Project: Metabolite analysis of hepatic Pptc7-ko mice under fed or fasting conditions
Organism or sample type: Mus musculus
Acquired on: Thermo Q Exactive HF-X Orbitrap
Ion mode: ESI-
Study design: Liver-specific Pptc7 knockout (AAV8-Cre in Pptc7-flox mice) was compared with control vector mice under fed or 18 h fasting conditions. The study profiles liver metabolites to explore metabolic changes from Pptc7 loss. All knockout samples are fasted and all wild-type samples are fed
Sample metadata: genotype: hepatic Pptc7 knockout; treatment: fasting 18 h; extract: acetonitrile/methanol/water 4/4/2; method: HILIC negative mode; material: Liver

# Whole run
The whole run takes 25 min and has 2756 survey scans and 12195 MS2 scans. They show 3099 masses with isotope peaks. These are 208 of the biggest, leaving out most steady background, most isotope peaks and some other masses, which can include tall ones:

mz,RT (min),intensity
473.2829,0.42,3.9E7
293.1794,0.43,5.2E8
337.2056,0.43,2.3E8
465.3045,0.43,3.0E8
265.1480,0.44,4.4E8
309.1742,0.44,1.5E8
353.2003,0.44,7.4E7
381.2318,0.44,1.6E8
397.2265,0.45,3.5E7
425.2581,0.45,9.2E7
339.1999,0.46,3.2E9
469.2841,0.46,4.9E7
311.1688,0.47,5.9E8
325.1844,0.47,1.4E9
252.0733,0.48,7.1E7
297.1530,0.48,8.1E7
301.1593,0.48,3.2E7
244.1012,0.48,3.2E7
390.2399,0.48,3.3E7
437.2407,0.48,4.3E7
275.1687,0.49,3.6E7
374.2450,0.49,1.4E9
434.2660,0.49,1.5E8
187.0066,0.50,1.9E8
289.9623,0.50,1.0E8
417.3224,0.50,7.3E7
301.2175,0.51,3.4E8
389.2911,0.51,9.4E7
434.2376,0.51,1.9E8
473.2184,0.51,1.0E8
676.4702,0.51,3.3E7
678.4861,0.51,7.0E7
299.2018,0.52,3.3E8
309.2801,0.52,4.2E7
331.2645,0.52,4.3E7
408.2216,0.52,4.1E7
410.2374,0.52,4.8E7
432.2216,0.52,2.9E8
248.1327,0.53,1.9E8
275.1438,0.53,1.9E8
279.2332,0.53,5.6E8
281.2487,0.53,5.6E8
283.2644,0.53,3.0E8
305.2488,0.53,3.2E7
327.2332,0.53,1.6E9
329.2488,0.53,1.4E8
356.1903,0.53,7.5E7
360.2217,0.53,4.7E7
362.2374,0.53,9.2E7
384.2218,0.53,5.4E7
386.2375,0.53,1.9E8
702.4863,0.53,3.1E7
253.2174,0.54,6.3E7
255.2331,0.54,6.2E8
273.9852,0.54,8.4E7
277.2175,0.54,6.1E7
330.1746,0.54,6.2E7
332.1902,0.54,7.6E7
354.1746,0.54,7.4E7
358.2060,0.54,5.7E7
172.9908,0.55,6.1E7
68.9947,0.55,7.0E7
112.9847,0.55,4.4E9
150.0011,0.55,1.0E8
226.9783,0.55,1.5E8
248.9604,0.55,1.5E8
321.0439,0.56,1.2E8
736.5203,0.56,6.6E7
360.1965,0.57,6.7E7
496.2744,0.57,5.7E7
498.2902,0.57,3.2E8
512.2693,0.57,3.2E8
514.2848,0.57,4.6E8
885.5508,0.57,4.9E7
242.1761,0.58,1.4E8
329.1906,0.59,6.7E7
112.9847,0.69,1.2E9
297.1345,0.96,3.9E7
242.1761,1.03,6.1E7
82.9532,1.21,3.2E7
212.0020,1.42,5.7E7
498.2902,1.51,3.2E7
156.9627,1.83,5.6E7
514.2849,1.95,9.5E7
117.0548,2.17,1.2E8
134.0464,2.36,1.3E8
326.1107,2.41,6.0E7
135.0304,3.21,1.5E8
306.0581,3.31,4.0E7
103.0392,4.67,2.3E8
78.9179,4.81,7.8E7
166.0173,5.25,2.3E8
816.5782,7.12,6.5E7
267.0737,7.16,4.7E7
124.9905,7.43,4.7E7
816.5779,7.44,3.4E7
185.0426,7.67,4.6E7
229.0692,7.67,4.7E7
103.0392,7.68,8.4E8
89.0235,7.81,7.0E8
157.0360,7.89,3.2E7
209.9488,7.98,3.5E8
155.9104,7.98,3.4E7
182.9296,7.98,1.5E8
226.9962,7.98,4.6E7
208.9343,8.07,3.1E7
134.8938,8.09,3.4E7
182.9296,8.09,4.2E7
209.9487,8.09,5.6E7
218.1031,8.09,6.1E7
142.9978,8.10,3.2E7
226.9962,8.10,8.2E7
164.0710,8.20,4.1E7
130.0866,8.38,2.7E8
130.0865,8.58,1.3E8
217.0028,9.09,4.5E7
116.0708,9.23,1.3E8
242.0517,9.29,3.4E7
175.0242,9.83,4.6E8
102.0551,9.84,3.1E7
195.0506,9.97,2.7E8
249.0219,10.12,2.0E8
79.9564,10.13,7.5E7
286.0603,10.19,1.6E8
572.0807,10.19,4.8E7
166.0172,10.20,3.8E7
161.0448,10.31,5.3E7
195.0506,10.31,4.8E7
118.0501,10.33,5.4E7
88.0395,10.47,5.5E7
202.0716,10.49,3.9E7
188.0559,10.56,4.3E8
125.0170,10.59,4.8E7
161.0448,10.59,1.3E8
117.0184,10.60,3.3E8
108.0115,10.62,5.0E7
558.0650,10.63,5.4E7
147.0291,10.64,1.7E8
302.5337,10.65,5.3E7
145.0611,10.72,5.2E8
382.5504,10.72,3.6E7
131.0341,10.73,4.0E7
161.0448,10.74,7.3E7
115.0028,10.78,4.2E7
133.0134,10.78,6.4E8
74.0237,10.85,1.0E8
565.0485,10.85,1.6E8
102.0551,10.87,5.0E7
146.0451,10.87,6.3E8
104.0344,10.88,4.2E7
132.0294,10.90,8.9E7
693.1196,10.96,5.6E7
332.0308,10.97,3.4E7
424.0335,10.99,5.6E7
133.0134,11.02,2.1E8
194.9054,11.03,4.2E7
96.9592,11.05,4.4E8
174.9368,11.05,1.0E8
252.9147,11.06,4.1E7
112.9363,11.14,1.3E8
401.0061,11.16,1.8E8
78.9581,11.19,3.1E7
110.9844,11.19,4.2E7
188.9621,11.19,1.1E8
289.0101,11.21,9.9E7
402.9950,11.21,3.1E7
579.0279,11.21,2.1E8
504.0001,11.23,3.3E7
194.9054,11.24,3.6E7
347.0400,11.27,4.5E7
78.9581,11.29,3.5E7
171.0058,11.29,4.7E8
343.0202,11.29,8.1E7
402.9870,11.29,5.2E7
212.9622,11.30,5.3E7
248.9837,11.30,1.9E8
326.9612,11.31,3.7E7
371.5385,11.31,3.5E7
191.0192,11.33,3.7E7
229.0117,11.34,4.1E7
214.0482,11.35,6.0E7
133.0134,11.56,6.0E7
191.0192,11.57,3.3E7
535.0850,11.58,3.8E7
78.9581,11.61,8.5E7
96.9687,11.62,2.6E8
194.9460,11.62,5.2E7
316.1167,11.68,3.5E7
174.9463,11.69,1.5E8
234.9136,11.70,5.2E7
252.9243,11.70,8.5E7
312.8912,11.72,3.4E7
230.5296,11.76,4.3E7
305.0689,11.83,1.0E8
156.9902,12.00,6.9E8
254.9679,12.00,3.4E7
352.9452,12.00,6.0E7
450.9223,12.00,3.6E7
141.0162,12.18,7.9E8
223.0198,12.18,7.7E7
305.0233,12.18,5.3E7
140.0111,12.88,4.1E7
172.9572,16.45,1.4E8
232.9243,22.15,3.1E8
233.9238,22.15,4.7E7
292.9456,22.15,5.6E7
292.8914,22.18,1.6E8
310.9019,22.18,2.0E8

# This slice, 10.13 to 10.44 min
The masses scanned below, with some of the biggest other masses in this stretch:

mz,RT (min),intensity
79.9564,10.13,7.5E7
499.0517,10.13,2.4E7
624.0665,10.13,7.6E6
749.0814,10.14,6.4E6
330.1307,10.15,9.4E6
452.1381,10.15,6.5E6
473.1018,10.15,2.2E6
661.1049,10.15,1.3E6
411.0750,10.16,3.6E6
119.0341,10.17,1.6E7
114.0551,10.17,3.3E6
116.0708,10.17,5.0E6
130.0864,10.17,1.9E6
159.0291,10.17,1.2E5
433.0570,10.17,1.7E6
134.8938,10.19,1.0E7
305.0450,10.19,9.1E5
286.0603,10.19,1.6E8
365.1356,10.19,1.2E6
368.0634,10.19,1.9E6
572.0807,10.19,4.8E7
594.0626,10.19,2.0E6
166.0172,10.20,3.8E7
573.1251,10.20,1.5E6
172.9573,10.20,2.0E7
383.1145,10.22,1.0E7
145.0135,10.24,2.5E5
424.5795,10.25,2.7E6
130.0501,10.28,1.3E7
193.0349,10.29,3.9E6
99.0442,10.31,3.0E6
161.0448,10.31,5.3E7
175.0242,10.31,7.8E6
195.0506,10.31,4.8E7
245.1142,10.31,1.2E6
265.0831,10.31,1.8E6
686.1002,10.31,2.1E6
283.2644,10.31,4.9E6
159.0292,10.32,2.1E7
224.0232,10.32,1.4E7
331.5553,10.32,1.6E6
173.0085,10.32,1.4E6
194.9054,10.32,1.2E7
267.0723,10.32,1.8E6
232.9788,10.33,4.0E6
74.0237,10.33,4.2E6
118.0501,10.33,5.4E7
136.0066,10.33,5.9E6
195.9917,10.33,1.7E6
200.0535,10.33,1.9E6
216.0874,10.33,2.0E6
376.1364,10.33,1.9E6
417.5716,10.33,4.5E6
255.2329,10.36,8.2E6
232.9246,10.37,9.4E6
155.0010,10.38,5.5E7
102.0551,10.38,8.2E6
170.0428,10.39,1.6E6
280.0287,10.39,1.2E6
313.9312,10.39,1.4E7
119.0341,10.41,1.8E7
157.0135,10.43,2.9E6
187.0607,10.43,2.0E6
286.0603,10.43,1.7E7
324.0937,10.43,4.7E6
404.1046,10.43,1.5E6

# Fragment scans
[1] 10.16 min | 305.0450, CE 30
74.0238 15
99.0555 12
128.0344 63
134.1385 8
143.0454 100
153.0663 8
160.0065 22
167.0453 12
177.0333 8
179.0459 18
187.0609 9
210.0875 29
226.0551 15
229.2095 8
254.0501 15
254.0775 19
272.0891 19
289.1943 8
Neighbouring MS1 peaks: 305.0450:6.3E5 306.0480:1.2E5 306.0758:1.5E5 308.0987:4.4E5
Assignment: Likely formula C10H14N2O7S ([M-H]-, ion C10H13N2O7S-). Class: Carboxylic acids and derivatives. This scan alone may not settle the call.
Peaks:
- 187.0609 C8H11O5- loss of C2H2N2O2S
- 179.0459 C8H7N2O3- loss of C2H6O4S
- 177.0333 C5H9N2O3S- loss of C5H4O4
- 167.0453 C7H7N2O3- loss of C3H6O4S
- 160.0065 C5H6NO3S- loss of C5H7NO4
- 153.0663 C7H9N2O2- loss of C3H4O5S
- 143.0454 C5H7N2O3- loss of C5H6O4S
- 128.0344 C5H6NO3- loss of C5H7NO4S
- 99.0555 C4H7N2O-
- 74.0238 C2H4NO2-
Possible structures for C10H14N2O7S [M-H]- (probability):
- N-(4-oxoglutaryl)-cysteinylglycine, O=C(O)CNC(=O)C(CS)NC(=O)CCC(=O)C(=O)O, p=0.14
- none of these, p=0.86

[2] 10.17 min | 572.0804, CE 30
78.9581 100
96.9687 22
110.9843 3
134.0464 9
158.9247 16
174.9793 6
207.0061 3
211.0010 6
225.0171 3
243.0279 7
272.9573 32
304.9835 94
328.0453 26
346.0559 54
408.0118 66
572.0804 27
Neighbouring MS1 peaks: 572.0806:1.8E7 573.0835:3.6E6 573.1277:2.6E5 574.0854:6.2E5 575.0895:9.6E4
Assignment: [M-H]- of C16H25N5O14P2; a weak lead is COC1OC(COP(=O)(O)OP(=O)(O)OCC2OC(n3cnc4c(N)ncnc43)C(O)C2O)C(O)C1O or something close to it. Class: Purine nucleotides.
Peaks:
- 572.0804 C16H24N5O14P2- precursor
- 134.0464 C5H4N5-
- 96.9687 H2O4P-
- 78.9581 O3P-

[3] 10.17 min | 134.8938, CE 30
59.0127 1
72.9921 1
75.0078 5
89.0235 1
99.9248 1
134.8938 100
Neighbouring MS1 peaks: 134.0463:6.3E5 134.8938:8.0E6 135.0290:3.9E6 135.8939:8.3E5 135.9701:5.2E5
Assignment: Formula: undetermined. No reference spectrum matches.

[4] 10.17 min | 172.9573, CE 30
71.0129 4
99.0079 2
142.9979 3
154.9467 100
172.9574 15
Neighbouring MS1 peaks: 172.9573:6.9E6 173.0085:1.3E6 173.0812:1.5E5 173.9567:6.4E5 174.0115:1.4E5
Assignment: Likely inorganic or metal-containing ion.

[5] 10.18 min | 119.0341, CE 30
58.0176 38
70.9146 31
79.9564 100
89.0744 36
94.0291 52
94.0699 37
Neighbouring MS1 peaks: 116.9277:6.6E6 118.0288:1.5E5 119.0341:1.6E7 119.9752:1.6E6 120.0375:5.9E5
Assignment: Ion formula probably C4H7O4-. This ion alone may not settle the call. Some main peaks are unassigned, so the spectrum may be mixed.

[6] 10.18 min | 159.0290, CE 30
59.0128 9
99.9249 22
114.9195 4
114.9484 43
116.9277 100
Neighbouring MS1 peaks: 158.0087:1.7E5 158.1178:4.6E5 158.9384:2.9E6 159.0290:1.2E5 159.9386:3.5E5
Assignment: Composition C6H7O5-; not identified further. This scan alone may not settle the call. Some main peaks are unassigned, so the spectrum may be mixed. The spectrum may be mixed.

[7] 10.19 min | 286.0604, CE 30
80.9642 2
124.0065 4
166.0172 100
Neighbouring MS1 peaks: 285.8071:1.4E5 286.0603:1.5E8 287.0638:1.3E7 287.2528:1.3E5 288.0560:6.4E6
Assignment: Likely formula C8H17NO8S ([M-H]-, ion C8H16NO8S-).
Peaks:
- 166.0172 C4H8NO4S- loss of C4H8O4
- 124.0065 C2H6NO3S- loss of C6H10O5
Possible structures for C8H17NO8S [M-H]- (probability):
- O=S(=O)(O)CCNC1OC(CO)C(O)C(O)C1O, p=0.11
- O=CC(NCCS(=O)(=O)O)C(O)C(O)C(O)CO (in silico), p=0.06
- O=C(CNCCS(=O)(=O)O)C(O)C(O)C(O)CO, p=0.04
- none of these, p=0.79

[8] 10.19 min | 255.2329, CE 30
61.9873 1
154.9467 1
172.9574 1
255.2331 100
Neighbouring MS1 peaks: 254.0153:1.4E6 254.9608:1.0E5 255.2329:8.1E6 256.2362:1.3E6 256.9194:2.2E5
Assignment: Composition C16H31O2-; not identified further.

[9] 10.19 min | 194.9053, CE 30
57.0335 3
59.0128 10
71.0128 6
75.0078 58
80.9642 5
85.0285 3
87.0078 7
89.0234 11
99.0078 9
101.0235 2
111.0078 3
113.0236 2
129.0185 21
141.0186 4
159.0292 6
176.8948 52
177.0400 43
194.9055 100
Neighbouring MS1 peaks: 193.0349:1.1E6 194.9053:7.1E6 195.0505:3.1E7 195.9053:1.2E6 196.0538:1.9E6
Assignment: Losses from the precursor: H2O to 176.8948. Formula: undetermined. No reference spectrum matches. The spectrum may be mixed.

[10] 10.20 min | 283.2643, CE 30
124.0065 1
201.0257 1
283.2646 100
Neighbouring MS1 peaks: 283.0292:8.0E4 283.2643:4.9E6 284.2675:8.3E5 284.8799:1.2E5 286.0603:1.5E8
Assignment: Composition C18H35O2-; not identified further. This scan alone may not settle the call.

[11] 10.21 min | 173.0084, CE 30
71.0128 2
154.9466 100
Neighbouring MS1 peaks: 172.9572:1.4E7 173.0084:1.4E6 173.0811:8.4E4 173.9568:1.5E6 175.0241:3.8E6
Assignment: Ion formula probably C6H5O6-. This spectrum alone may not be enough to confirm it. Some main peaks are unassigned, so the spectrum may be mixed. The spectrum may be mixed.

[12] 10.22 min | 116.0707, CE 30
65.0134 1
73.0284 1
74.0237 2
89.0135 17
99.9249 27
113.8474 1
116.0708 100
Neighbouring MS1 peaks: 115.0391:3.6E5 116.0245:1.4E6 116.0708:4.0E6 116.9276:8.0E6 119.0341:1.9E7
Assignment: Ion formula probably C5H10NO2-. This scan alone may not settle the call.

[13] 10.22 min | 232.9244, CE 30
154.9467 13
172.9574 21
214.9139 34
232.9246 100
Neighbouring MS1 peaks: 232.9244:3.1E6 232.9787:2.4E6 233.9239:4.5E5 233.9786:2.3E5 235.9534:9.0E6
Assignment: Likely inorganic or metal-containing ion.

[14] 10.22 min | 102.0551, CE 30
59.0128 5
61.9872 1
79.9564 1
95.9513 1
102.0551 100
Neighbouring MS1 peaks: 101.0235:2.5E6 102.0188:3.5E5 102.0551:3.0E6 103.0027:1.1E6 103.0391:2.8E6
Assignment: Ion formula probably C4H8NO2-.
Peaks:
- 102.0551 C4H8NO2- precursor
- 59.0128 C2H3O2- loss of C2H5N

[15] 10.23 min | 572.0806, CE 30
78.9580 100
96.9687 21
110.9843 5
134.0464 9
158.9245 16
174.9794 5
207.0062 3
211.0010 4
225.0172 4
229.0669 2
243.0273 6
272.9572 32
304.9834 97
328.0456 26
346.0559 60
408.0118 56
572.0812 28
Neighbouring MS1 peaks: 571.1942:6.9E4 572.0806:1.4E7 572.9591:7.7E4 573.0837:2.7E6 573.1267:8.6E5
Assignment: [M-H]- of C16H25N5O14P2; a weak lead is COC1OC(COP(=O)(O)OP(=O)(O)OCC2OC(n3cnc4c(N)ncnc43)C(O)C2O)C(O)C1O or something close to it. Class: Purine nucleotides.
Peaks:
- 572.0812 C16H24N5O14P2- precursor
- 134.0464 C5H4N5-
- 110.9843 CH4O4P-
- 96.9687 H2O4P-
- 78.9580 O3P-

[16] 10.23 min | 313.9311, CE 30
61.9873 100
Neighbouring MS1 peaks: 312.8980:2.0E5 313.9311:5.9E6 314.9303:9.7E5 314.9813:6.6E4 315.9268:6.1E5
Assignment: Likely inorganic or metal-containing ion. This scan alone may not settle the call.

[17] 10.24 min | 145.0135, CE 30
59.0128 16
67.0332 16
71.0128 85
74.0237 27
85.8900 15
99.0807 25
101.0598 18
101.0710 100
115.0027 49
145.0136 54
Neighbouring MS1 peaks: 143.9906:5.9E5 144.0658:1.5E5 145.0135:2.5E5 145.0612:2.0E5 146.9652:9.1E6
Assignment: Ion formula probably C5H5O5-. This scan alone may not settle the call. The spectrum may be mixed.

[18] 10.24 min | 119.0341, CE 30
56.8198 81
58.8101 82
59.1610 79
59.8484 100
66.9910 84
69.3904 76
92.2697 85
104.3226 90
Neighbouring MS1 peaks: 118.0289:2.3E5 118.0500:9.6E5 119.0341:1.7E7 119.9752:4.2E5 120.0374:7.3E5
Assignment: Ion formula probably C4H7O4-. This ion alone may not settle the call. Some main peaks are unassigned, so the spectrum may be mixed.

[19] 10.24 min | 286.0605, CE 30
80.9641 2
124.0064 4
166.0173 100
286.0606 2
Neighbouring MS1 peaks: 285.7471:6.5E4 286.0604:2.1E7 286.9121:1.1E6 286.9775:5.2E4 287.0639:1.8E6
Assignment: Likely formula C8H17NO8S ([M-H]-, ion C8H16NO8S-).
Peaks:
- 286.0606 C8H16NO8S- precursor
- 166.0173 C4H8NO4S- loss of C4H8O4
- 124.0064 C2H6NO3S- loss of C6H10O5
Possible structures for C8H17NO8S [M-H]- (probability):
- O=S(=O)(O)CCNC1OC(CO)C(O)C(O)C1O, p=0.11
- O=CC(NCCS(=O)(=O)O)C(O)C(O)C(O)CO (in silico), p=0.06
- O=C(CNCCS(=O)(=O)O)C(O)C(O)C(O)CO, p=0.04
- none of these, p=0.79

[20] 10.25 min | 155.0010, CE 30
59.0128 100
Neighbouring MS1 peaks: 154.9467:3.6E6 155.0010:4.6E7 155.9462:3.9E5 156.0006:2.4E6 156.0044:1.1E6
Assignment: Candidate ion formulas, none certain: C3H7O5S- 0.75. Top candidate: [M-H]- of C3H8O5S. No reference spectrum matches.

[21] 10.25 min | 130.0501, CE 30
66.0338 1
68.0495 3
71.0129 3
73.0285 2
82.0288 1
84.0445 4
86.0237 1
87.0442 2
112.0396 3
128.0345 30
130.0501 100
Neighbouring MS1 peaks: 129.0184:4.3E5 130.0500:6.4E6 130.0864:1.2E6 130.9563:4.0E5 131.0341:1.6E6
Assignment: Composition C5H8NO3-; not identified further.

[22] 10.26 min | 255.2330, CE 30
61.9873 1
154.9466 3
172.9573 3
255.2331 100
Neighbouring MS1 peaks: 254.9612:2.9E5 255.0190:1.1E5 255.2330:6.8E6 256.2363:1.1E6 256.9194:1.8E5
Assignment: Ion formula probably C16H31O2-.

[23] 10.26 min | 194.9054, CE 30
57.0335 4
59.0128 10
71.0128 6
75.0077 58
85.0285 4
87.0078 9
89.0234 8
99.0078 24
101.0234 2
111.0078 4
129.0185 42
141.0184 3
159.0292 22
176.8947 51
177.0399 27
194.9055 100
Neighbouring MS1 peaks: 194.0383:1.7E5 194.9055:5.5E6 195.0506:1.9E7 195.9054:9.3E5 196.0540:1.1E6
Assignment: Losses from the precursor: H2O to 176.8947. Formula: undetermined. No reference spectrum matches. The spectrum may be mixed.

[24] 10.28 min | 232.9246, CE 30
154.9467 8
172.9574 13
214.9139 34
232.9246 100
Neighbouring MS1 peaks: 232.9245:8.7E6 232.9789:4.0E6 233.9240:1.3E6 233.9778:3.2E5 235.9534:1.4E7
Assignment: Likely inorganic or metal-containing ion.

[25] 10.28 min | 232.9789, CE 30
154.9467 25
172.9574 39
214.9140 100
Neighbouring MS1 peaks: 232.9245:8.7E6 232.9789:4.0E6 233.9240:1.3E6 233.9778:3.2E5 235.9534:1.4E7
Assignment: Likely inorganic or metal-containing ion. The spectrum may be mixed.

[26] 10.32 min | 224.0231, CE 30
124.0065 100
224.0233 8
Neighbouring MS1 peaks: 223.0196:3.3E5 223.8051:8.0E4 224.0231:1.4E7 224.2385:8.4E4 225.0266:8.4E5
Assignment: Ion formula probably C6H10NO6S-.
Peaks:
- 224.0233 C6H10NO6S- precursor
- 124.0065 C2H6NO3S- loss of C4H4O3

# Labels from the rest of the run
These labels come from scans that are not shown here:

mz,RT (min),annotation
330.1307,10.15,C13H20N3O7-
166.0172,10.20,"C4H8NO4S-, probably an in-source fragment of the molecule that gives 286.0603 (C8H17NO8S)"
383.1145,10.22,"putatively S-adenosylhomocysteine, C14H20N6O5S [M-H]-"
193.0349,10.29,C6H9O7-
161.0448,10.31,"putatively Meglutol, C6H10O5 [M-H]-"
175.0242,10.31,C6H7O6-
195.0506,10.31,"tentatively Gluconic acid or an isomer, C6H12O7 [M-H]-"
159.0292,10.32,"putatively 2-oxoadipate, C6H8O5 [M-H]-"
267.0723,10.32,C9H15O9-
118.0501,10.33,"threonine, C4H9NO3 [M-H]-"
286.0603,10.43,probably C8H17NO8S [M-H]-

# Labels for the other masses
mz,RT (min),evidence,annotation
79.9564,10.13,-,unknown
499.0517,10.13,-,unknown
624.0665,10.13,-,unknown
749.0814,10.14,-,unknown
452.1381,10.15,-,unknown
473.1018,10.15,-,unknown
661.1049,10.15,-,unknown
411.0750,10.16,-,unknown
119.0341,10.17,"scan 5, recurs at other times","tentatively C4H7O4- (the spectrum may be mixed) (perhaps background, or a peak's tail)"
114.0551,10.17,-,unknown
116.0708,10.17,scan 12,tentatively C5H10NO2-
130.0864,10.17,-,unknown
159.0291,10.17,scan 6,probably C6H7O5- (the spectrum may be mixed)
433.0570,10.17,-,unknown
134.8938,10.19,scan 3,unknown
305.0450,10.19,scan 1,probably C10H14N2O7S [M-H]-
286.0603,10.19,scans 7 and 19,probably C8H17NO8S [M-H]-
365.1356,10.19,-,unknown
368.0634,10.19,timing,probably [M-H+CH3COONa]- of the molecule that gives 286.0603 (C8H17NO8S)
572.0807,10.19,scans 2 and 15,"tentatively COC1OC(COP(=O)(O)OP(=O)(O)OCC2OC(n3cnc4c(N)ncnc43)C(O)C2O)C(O)C1O or an isomer, C16H25N5O14P2 [M-H]-"
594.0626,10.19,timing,probably [M+Na-2H]- of the molecule that gives 572.0807 (C16H25N5O14P2)
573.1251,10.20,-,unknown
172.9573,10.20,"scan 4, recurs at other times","probably an inorganic or metal-containing ion (perhaps background, or a peak's tail)"
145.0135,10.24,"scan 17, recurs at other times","tentatively C5H5O5- (the spectrum may be mixed) (perhaps background, or a peak's tail)"
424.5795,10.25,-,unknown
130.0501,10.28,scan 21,probably C5H8NO3-
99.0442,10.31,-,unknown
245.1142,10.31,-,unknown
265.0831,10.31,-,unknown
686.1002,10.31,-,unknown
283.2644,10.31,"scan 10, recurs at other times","probably C18H35O2- (perhaps background, or a peak's tail)"
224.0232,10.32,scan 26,tentatively C6H10NO6S-
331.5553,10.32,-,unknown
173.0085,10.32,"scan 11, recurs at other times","tentatively C6H5O6- (the spectrum may be mixed) (perhaps background, or a peak's tail)"
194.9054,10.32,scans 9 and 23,unknown
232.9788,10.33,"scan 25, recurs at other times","probably an inorganic or metal-containing ion (perhaps background, or a peak's tail)"
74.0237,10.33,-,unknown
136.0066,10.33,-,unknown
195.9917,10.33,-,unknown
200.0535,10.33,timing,probably [M-H+CH3COONa]- of the molecule that gives 118.0501 (threonine)
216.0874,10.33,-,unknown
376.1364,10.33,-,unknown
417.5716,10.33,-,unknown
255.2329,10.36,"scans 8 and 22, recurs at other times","probably C16H31O2- (perhaps background, or a peak's tail)"
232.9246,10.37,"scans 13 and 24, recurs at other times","probably an inorganic or metal-containing ion (perhaps background, or a peak's tail)"
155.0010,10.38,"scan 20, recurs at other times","unknown (perhaps background, or a peak's tail)"
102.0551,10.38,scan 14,tentatively C4H8NO2-
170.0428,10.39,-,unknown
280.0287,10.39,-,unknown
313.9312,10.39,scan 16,probably an inorganic or metal-containing ion
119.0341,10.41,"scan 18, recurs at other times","tentatively C4H7O4- (the spectrum may be mixed) (perhaps background, or a peak's tail)"
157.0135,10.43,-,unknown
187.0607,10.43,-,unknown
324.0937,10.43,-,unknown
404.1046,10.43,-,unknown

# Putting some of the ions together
- At 10.19 min, 2 masses probably come from one molecule, tentatively COC1OC(COP(=O)(O)OP(=O)(O)OCC2OC(n3cnc4c(N)ncnc43)C(O)C2O)C(O)C1O or an isomer (C16H25N5O14P2): 572.0807 [M-H]- and 594.0626 [M+Na-2H]-.
- At 10.19 min, 3 masses probably come from one molecule, C8H17NO8S: 286.0603 [M-H]-, 368.0634 [M-H+CH3COONa]- and 166.0172 fragment.
- At 10.33 min, 2 masses probably come from one molecule, threonine (C4H9NO3): 118.0501 [M-H]- and 200.0535 [M-H+CH3COONa]-.